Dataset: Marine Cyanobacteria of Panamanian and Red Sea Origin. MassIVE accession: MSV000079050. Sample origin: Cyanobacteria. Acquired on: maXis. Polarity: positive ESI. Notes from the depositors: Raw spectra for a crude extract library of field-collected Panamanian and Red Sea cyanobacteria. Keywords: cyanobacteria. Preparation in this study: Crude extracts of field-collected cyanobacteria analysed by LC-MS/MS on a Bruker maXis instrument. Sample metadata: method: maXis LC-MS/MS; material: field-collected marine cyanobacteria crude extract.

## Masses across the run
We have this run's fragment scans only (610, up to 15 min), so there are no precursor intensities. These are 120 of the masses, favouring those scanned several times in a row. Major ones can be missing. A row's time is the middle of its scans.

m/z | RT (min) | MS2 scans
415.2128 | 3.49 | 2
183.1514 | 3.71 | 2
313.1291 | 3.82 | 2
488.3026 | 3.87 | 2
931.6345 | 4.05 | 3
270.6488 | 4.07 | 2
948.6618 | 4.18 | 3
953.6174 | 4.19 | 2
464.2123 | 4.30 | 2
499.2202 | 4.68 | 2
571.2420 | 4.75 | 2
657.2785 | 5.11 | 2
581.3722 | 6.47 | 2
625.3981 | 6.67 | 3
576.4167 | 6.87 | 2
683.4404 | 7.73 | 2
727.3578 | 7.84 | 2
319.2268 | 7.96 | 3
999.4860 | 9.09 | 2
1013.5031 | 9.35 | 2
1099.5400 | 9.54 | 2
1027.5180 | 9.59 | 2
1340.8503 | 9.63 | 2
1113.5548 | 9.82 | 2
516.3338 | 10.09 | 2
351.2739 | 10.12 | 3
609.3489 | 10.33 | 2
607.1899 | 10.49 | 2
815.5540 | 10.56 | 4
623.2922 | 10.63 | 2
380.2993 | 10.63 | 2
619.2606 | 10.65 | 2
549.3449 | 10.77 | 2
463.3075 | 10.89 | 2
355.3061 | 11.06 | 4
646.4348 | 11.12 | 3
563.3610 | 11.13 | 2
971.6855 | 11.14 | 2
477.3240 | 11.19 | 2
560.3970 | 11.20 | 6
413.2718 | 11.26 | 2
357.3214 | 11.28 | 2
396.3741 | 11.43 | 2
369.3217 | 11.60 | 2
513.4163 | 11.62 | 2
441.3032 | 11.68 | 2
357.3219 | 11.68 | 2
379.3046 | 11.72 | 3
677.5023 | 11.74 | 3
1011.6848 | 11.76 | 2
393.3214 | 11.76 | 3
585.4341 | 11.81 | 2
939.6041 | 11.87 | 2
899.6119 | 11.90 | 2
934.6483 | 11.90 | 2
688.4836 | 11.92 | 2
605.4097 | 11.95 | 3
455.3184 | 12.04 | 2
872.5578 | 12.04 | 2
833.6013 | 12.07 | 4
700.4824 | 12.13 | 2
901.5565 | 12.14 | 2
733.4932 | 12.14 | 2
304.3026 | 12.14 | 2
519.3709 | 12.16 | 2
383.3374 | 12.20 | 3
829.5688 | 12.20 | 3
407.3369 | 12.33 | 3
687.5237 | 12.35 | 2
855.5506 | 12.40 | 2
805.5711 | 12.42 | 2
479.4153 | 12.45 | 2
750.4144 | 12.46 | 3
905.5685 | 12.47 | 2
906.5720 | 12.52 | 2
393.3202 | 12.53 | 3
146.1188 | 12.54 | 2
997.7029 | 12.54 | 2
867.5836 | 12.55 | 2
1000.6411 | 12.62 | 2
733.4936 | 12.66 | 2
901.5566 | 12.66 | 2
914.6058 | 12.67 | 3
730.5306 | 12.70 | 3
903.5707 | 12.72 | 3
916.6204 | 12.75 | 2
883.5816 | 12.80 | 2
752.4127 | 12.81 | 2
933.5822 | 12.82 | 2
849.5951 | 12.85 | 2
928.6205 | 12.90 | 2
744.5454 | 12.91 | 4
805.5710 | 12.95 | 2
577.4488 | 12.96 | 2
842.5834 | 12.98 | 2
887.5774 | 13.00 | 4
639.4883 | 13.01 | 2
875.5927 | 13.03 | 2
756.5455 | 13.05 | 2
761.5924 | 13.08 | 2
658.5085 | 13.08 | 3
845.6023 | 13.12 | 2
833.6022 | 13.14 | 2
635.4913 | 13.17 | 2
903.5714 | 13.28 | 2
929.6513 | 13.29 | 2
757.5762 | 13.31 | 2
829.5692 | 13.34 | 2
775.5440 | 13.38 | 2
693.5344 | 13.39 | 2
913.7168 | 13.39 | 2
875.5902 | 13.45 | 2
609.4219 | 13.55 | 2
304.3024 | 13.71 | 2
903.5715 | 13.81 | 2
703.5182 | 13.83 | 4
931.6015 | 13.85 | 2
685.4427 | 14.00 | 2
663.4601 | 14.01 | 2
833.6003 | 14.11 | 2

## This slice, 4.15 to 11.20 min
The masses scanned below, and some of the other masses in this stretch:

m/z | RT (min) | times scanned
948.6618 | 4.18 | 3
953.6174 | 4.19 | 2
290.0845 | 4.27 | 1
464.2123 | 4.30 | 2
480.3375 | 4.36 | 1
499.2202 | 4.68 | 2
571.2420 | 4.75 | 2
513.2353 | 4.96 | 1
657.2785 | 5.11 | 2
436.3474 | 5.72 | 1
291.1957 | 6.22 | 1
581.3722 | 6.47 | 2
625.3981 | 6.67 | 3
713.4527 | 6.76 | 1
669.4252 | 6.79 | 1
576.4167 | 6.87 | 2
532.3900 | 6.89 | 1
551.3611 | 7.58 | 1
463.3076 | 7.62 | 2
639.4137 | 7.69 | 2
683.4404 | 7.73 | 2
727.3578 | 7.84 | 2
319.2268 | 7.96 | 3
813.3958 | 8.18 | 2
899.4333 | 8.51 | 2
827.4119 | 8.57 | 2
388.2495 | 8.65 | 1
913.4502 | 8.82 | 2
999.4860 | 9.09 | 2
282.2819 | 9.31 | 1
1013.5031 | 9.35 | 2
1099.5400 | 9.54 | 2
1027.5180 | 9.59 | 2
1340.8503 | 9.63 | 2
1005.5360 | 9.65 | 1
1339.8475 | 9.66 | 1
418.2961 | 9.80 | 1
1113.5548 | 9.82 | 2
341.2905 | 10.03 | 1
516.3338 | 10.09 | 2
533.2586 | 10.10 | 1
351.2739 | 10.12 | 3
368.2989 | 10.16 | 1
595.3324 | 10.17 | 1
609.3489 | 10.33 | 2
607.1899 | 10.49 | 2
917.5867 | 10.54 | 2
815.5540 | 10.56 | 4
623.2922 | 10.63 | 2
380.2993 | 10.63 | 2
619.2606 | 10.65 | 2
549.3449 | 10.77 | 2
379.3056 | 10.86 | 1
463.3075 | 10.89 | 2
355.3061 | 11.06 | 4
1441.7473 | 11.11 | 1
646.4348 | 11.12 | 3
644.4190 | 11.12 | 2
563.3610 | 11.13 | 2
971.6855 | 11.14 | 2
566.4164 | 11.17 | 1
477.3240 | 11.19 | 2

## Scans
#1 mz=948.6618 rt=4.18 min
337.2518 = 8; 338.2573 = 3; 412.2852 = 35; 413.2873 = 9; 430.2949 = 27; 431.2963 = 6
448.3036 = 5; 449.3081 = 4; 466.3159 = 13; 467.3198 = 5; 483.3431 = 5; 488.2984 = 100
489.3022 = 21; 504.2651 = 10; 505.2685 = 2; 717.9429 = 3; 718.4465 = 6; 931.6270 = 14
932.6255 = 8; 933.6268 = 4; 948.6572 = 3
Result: Precursor loses NH3 to 931.6270. Tentative composition C52H90N3O12+. This ion alone may not settle the call.

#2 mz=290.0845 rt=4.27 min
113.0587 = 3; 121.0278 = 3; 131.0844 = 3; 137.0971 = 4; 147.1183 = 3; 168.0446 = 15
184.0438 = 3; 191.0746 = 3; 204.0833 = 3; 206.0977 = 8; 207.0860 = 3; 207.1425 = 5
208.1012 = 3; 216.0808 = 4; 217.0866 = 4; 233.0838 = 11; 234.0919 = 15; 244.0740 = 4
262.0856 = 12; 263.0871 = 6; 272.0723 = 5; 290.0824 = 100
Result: Precursor loses H2O to 272.0723, C3H2O3 to 204.0833. Tentative composition C18H12NO3+. This scan alone may not settle the call.
Chance of each structure for C18H11NO3 [M+H]+:
2-(3-Hydroxyquinolin-2-yl)indene-1,3-dione, O=C1c2ccccc2C(=O)C1c1nc2ccccc2cc1O, p=0.21
O=C1C(=O)c2c([nH]c3ccccc23)C1=Cc1ccc(O)cc1, p=0.06
6-hydroxy-4-(1H-indol-3-yl)naphthalene-1,2-dione, O=C1C=C(c2c[nH]c3ccccc23)c2cc(O)ccc2C1=O, p=0.03
something else, p=0.70

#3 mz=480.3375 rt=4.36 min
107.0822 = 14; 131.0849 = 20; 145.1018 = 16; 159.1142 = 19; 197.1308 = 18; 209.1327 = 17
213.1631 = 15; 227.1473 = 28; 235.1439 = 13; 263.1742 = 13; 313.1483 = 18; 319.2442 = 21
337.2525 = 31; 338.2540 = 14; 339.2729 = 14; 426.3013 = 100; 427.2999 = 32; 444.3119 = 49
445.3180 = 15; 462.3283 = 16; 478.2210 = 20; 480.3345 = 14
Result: Precursor loses H2O to 462.3283. Tentative composition C27H46NO6+. This scan alone may not settle the call.
Chance of each structure for C27H45NO6 [M+H]+:
Cholylsarcosine, CC(CCC(=O)N(C)CC(=O)O)C1CCC2C3C(O)CC4CC(O)CCC4(C)C3CC(O)C12C, p=0.09
CC(CCNC(=O)CCC(=O)O)C1CCC2C3C(O)CC4CC(O)CCC4(C)C3CC(O)C12C, p=0.03
Ala-CA, CC(NC(=O)CCC(C)C1CCC2C3C(O)CC4CC(O)CCC4(C)C3CC(O)C12C)C(=O)O, p=0.03
something else, p=0.85

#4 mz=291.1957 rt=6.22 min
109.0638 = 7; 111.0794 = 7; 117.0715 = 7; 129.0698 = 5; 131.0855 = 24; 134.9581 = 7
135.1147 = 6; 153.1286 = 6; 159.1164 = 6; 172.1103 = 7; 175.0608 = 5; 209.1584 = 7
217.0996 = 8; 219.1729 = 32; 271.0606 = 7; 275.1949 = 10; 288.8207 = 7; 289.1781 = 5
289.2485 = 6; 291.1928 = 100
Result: Tentative composition C18H27O3+. This scan alone may not settle the call.

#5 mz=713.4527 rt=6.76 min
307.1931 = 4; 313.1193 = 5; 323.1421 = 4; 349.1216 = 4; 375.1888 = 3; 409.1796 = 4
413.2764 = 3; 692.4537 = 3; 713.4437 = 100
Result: Tentative composition C36H66NaO12+. This ion alone may not settle the call.

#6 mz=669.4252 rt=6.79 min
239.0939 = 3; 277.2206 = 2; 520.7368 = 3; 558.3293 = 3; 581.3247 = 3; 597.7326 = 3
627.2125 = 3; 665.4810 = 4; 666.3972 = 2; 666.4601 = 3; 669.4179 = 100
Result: Tentative composition C34H62NaO11+. This ion alone may not settle the call.

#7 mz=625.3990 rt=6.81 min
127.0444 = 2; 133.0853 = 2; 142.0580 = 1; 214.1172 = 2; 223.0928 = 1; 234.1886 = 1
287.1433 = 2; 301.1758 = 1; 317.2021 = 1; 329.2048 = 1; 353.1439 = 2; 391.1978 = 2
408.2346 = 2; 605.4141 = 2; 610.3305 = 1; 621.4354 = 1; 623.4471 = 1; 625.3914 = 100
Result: Likely formula C32H58O10 ([M+Na]+, ion C32H58NaO10+). This ion alone may not settle the call.

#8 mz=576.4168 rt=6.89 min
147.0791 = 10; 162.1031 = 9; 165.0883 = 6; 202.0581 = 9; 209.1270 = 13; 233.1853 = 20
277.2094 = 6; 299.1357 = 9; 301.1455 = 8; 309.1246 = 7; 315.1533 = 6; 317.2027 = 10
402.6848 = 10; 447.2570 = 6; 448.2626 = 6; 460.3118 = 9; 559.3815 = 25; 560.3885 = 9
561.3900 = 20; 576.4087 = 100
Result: Composition C30H58NO9+; not identified further. Class: Benzene and substituted derivatives. This scan alone may not settle the call.

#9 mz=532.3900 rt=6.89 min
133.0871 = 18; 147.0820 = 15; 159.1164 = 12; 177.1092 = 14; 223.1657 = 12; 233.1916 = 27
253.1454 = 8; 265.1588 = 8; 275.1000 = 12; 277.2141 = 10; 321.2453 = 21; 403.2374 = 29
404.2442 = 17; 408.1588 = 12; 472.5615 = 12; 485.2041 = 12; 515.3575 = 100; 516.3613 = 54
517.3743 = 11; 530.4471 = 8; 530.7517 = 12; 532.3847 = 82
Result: Likely CC(C)(C)CC(C)(C)c1ccc(OCCOCCOCCOCCOCCOCCOCCO)cc1 (C28H50O8, [M+NH4]+).
Chance of each structure for C28H50O8 [M+NH4]+:
CC(C)(C)CC(C)(C)c1ccc(OCCOCCOCCOCCOCCOCCOCCO)cc1, p=0.73
CCCCCC(C)(C)c1ccc(OCCOCCOCCOCCOCCOCCOCCO)cc1, p=0.04
something else, p=0.23

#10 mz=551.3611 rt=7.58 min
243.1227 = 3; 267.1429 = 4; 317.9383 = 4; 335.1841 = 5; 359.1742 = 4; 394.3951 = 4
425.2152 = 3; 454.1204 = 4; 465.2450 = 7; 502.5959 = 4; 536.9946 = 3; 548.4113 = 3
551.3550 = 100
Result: Tentative composition C31H51O8+. This scan alone may not settle the call.

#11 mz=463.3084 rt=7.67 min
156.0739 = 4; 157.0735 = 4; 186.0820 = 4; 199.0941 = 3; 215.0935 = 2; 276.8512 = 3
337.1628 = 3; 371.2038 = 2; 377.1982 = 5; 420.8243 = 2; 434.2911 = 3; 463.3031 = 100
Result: [M+H]+ of C27H42O6; best candidate, uncertain: C=CC(=C)CCC1(C)C(C)CC(OC)C23C(=CC(OC(=O)C(C)CC)CC12)C(OC)OC3O.

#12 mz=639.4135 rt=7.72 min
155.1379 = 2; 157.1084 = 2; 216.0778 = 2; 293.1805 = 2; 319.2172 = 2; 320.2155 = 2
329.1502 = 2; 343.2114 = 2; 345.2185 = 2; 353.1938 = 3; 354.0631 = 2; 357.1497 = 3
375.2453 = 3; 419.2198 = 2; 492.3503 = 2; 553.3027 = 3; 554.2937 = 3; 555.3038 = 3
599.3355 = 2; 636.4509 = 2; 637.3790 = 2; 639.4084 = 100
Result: Tentative composition C33H60NaO10+. This ion alone may not settle the call.

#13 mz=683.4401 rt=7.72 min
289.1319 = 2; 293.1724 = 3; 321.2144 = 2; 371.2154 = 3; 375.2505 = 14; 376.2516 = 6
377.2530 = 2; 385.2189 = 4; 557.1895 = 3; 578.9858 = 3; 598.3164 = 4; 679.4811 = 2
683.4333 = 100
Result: Tentative composition C35H64NaO11+. This ion alone may not settle the call.

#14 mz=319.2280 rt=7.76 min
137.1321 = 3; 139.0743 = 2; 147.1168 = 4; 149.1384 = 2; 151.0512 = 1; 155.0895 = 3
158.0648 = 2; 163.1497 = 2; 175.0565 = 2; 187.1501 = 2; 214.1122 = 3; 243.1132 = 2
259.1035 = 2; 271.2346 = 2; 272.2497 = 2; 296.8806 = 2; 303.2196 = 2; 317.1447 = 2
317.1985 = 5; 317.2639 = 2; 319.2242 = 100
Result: Tentative composition C20H31O3+. This scan alone may not settle the call.

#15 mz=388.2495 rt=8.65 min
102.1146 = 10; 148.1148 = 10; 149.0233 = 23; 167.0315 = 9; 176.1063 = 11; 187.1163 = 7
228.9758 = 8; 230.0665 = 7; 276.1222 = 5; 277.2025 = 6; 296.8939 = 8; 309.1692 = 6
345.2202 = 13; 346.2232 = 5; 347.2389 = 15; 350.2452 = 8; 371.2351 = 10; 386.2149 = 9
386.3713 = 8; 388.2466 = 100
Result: Tentative composition C21H35NNaO4+. This ion alone may not settle the call.

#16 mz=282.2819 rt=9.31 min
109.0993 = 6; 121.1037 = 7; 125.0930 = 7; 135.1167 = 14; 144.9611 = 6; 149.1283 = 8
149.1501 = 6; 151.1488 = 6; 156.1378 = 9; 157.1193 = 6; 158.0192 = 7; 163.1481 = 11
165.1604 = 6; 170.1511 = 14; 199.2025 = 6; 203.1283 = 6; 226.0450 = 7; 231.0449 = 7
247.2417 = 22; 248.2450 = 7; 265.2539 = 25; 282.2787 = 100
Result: Precursor loses NH3 to 265.2539. A weak lead: FA 18:1 amide, C18H35NO, [M+H]+.

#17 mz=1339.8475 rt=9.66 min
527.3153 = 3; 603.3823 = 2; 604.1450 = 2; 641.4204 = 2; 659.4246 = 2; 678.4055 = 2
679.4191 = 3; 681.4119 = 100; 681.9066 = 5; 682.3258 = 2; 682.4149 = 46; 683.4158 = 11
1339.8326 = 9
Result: Composition C84H116NaO12+; not identified further. Some main peaks are unassigned, so the spectrum may be mixed.

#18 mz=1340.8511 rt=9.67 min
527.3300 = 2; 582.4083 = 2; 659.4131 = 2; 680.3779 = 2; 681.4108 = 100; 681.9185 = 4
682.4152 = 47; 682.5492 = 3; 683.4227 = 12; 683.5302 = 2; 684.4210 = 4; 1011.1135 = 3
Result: Tentative composition C84H116NaO12+. The selected precursor is its M+1 isotope peak.

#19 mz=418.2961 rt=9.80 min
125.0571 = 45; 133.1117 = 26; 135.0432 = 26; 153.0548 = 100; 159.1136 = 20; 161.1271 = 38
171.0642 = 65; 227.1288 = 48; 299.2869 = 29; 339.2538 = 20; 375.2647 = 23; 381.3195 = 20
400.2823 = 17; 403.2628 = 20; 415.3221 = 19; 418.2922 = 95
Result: Precursor loses H2O to 400.2823. Tentative composition C25H40NO4+.

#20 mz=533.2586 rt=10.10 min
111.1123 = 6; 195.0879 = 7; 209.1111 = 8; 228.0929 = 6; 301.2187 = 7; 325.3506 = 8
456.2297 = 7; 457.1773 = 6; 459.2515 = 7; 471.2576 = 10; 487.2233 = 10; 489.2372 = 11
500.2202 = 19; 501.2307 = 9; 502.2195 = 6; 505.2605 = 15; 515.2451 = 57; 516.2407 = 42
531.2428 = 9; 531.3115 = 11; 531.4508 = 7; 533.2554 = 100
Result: Likely siloxane background ion. This scan alone may not settle the call.

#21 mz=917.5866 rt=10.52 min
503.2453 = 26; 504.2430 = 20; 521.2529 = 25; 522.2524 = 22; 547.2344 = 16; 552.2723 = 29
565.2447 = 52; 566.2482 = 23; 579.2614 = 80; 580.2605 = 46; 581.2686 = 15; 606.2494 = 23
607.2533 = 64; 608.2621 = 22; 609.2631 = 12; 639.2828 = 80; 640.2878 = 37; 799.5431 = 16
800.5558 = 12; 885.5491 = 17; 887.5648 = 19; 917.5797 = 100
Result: Tentative composition C56H77N4O7+.
Chance of each structure for C56H76N4O7 [M+H]+:
C=Cc1c(C)c2cc3nc(c4c5nc(cc6[nH]c(cc1[nH]2)c(C)c6CC)C(C)=C5C(=O)OC4(OC)C(=O)OC)C(CCC(=O)OCC=C(C)CCCC(C)CCCC(C)CCCC(C)C)C3C, p=0.30
something else, p=0.70

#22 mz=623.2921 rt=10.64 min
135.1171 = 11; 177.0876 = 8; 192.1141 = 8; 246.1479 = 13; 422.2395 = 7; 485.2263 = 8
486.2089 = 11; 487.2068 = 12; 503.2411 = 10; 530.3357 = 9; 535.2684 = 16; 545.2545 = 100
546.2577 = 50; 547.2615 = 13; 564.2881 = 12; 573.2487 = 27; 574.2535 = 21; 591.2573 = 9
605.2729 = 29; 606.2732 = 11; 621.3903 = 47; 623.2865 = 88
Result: Likely formula C36H38N4O6 ([M+H]+, ion C36H39N4O6+). This scan alone may not settle the call.

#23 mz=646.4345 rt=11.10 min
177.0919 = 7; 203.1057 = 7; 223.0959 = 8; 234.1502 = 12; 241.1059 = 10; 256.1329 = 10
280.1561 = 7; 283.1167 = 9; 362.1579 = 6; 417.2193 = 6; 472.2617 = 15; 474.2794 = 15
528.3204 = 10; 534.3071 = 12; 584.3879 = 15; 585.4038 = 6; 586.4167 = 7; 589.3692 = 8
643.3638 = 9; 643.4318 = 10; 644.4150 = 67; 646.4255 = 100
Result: Precursor loses C2H4O2 to 586.4167. Tentative composition C35H61NNaO8+. This scan alone may not settle the call.

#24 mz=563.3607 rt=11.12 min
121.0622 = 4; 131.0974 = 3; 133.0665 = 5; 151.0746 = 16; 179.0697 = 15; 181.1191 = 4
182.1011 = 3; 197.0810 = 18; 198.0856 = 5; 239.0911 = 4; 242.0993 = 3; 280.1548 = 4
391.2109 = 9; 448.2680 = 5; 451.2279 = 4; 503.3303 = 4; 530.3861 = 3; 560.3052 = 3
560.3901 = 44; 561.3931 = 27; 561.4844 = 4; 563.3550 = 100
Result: Tentative composition C30H52NaO8+.

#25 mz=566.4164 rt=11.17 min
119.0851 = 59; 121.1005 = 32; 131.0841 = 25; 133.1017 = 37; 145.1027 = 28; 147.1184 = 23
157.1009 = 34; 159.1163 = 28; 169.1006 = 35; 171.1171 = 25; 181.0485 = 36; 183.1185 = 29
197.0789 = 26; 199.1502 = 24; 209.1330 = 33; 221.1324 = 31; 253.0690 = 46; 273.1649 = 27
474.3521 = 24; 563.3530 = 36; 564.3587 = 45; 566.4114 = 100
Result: A weak lead: LPC 21:0, C29H60NO7P, [M+H]+.

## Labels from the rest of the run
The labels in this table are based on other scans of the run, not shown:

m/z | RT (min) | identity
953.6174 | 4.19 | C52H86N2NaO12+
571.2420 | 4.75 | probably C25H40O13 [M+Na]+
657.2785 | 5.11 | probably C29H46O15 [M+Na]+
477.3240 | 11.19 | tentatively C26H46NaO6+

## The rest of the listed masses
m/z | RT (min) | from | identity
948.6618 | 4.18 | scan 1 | tentatively C52H90N3O12+
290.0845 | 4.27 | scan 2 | tentatively C18H12NO3+
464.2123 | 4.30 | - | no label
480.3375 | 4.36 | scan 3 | tentatively C27H46NO6+
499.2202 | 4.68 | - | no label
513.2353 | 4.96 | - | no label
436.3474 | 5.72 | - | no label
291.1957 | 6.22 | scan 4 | tentatively C18H27O3+
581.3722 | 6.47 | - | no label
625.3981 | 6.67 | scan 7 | probably C32H58O10 [M+Na]+
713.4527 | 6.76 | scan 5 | tentatively C36H66NaO12+
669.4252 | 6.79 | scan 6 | tentatively C34H62NaO11+
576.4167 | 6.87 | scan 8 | probably C30H58NO9+
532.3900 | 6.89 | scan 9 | likely CC(C)(C)CC(C)(C)c1ccc(OCCOCCOCCOCCOCCOCCOCCO)cc1, C28H50O8 [M+NH4]+, usually a lab contaminant
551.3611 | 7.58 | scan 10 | tentatively C31H51O8+
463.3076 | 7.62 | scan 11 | tentatively C=CC(=C)CCC1(C)C(C)CC(OC)C23C(=CC(OC(=O)C(C)CC)CC12)C(OC)OC3O, C27H42O6 [M+H]+
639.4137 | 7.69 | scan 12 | tentatively C33H60NaO10+
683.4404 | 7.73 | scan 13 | tentatively C35H64NaO11+
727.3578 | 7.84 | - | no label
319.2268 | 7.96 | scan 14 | tentatively C20H31O3+
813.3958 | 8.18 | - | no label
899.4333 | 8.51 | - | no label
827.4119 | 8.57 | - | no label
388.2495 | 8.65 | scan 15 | tentatively C21H35NNaO4+
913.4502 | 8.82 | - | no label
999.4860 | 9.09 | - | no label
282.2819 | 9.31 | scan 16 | tentatively FA 18:1 amide, C18H35NO [M+H]+, usually a lab contaminant
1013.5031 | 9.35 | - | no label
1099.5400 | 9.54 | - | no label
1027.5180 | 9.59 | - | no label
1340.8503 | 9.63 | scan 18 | perhaps an isotope peak of C84H116NaO12+
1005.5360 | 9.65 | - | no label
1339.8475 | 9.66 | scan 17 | probably C84H116NaO12+ (the spectrum may be mixed)
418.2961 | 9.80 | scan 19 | tentatively C25H40NO4+
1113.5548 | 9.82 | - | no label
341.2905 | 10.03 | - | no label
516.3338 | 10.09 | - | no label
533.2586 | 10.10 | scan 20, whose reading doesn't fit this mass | no label
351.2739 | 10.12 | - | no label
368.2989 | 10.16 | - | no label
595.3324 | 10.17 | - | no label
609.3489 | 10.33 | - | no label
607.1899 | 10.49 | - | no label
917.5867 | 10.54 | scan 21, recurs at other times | tentatively C56H77N4O7+ (perhaps background, or a peak's tail)
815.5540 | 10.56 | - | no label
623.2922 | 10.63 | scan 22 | probably C36H38N4O6 [M+H]+
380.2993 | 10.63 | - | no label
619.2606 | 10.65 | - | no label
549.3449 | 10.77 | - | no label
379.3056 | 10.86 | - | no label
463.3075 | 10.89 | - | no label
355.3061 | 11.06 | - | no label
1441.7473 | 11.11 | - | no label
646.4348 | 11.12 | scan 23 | tentatively C35H61NNaO8+
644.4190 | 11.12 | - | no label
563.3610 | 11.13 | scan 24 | tentatively C30H52NaO8+
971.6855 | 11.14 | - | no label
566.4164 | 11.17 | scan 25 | tentatively LPC 21:0, C29H60NO7P [M+H]+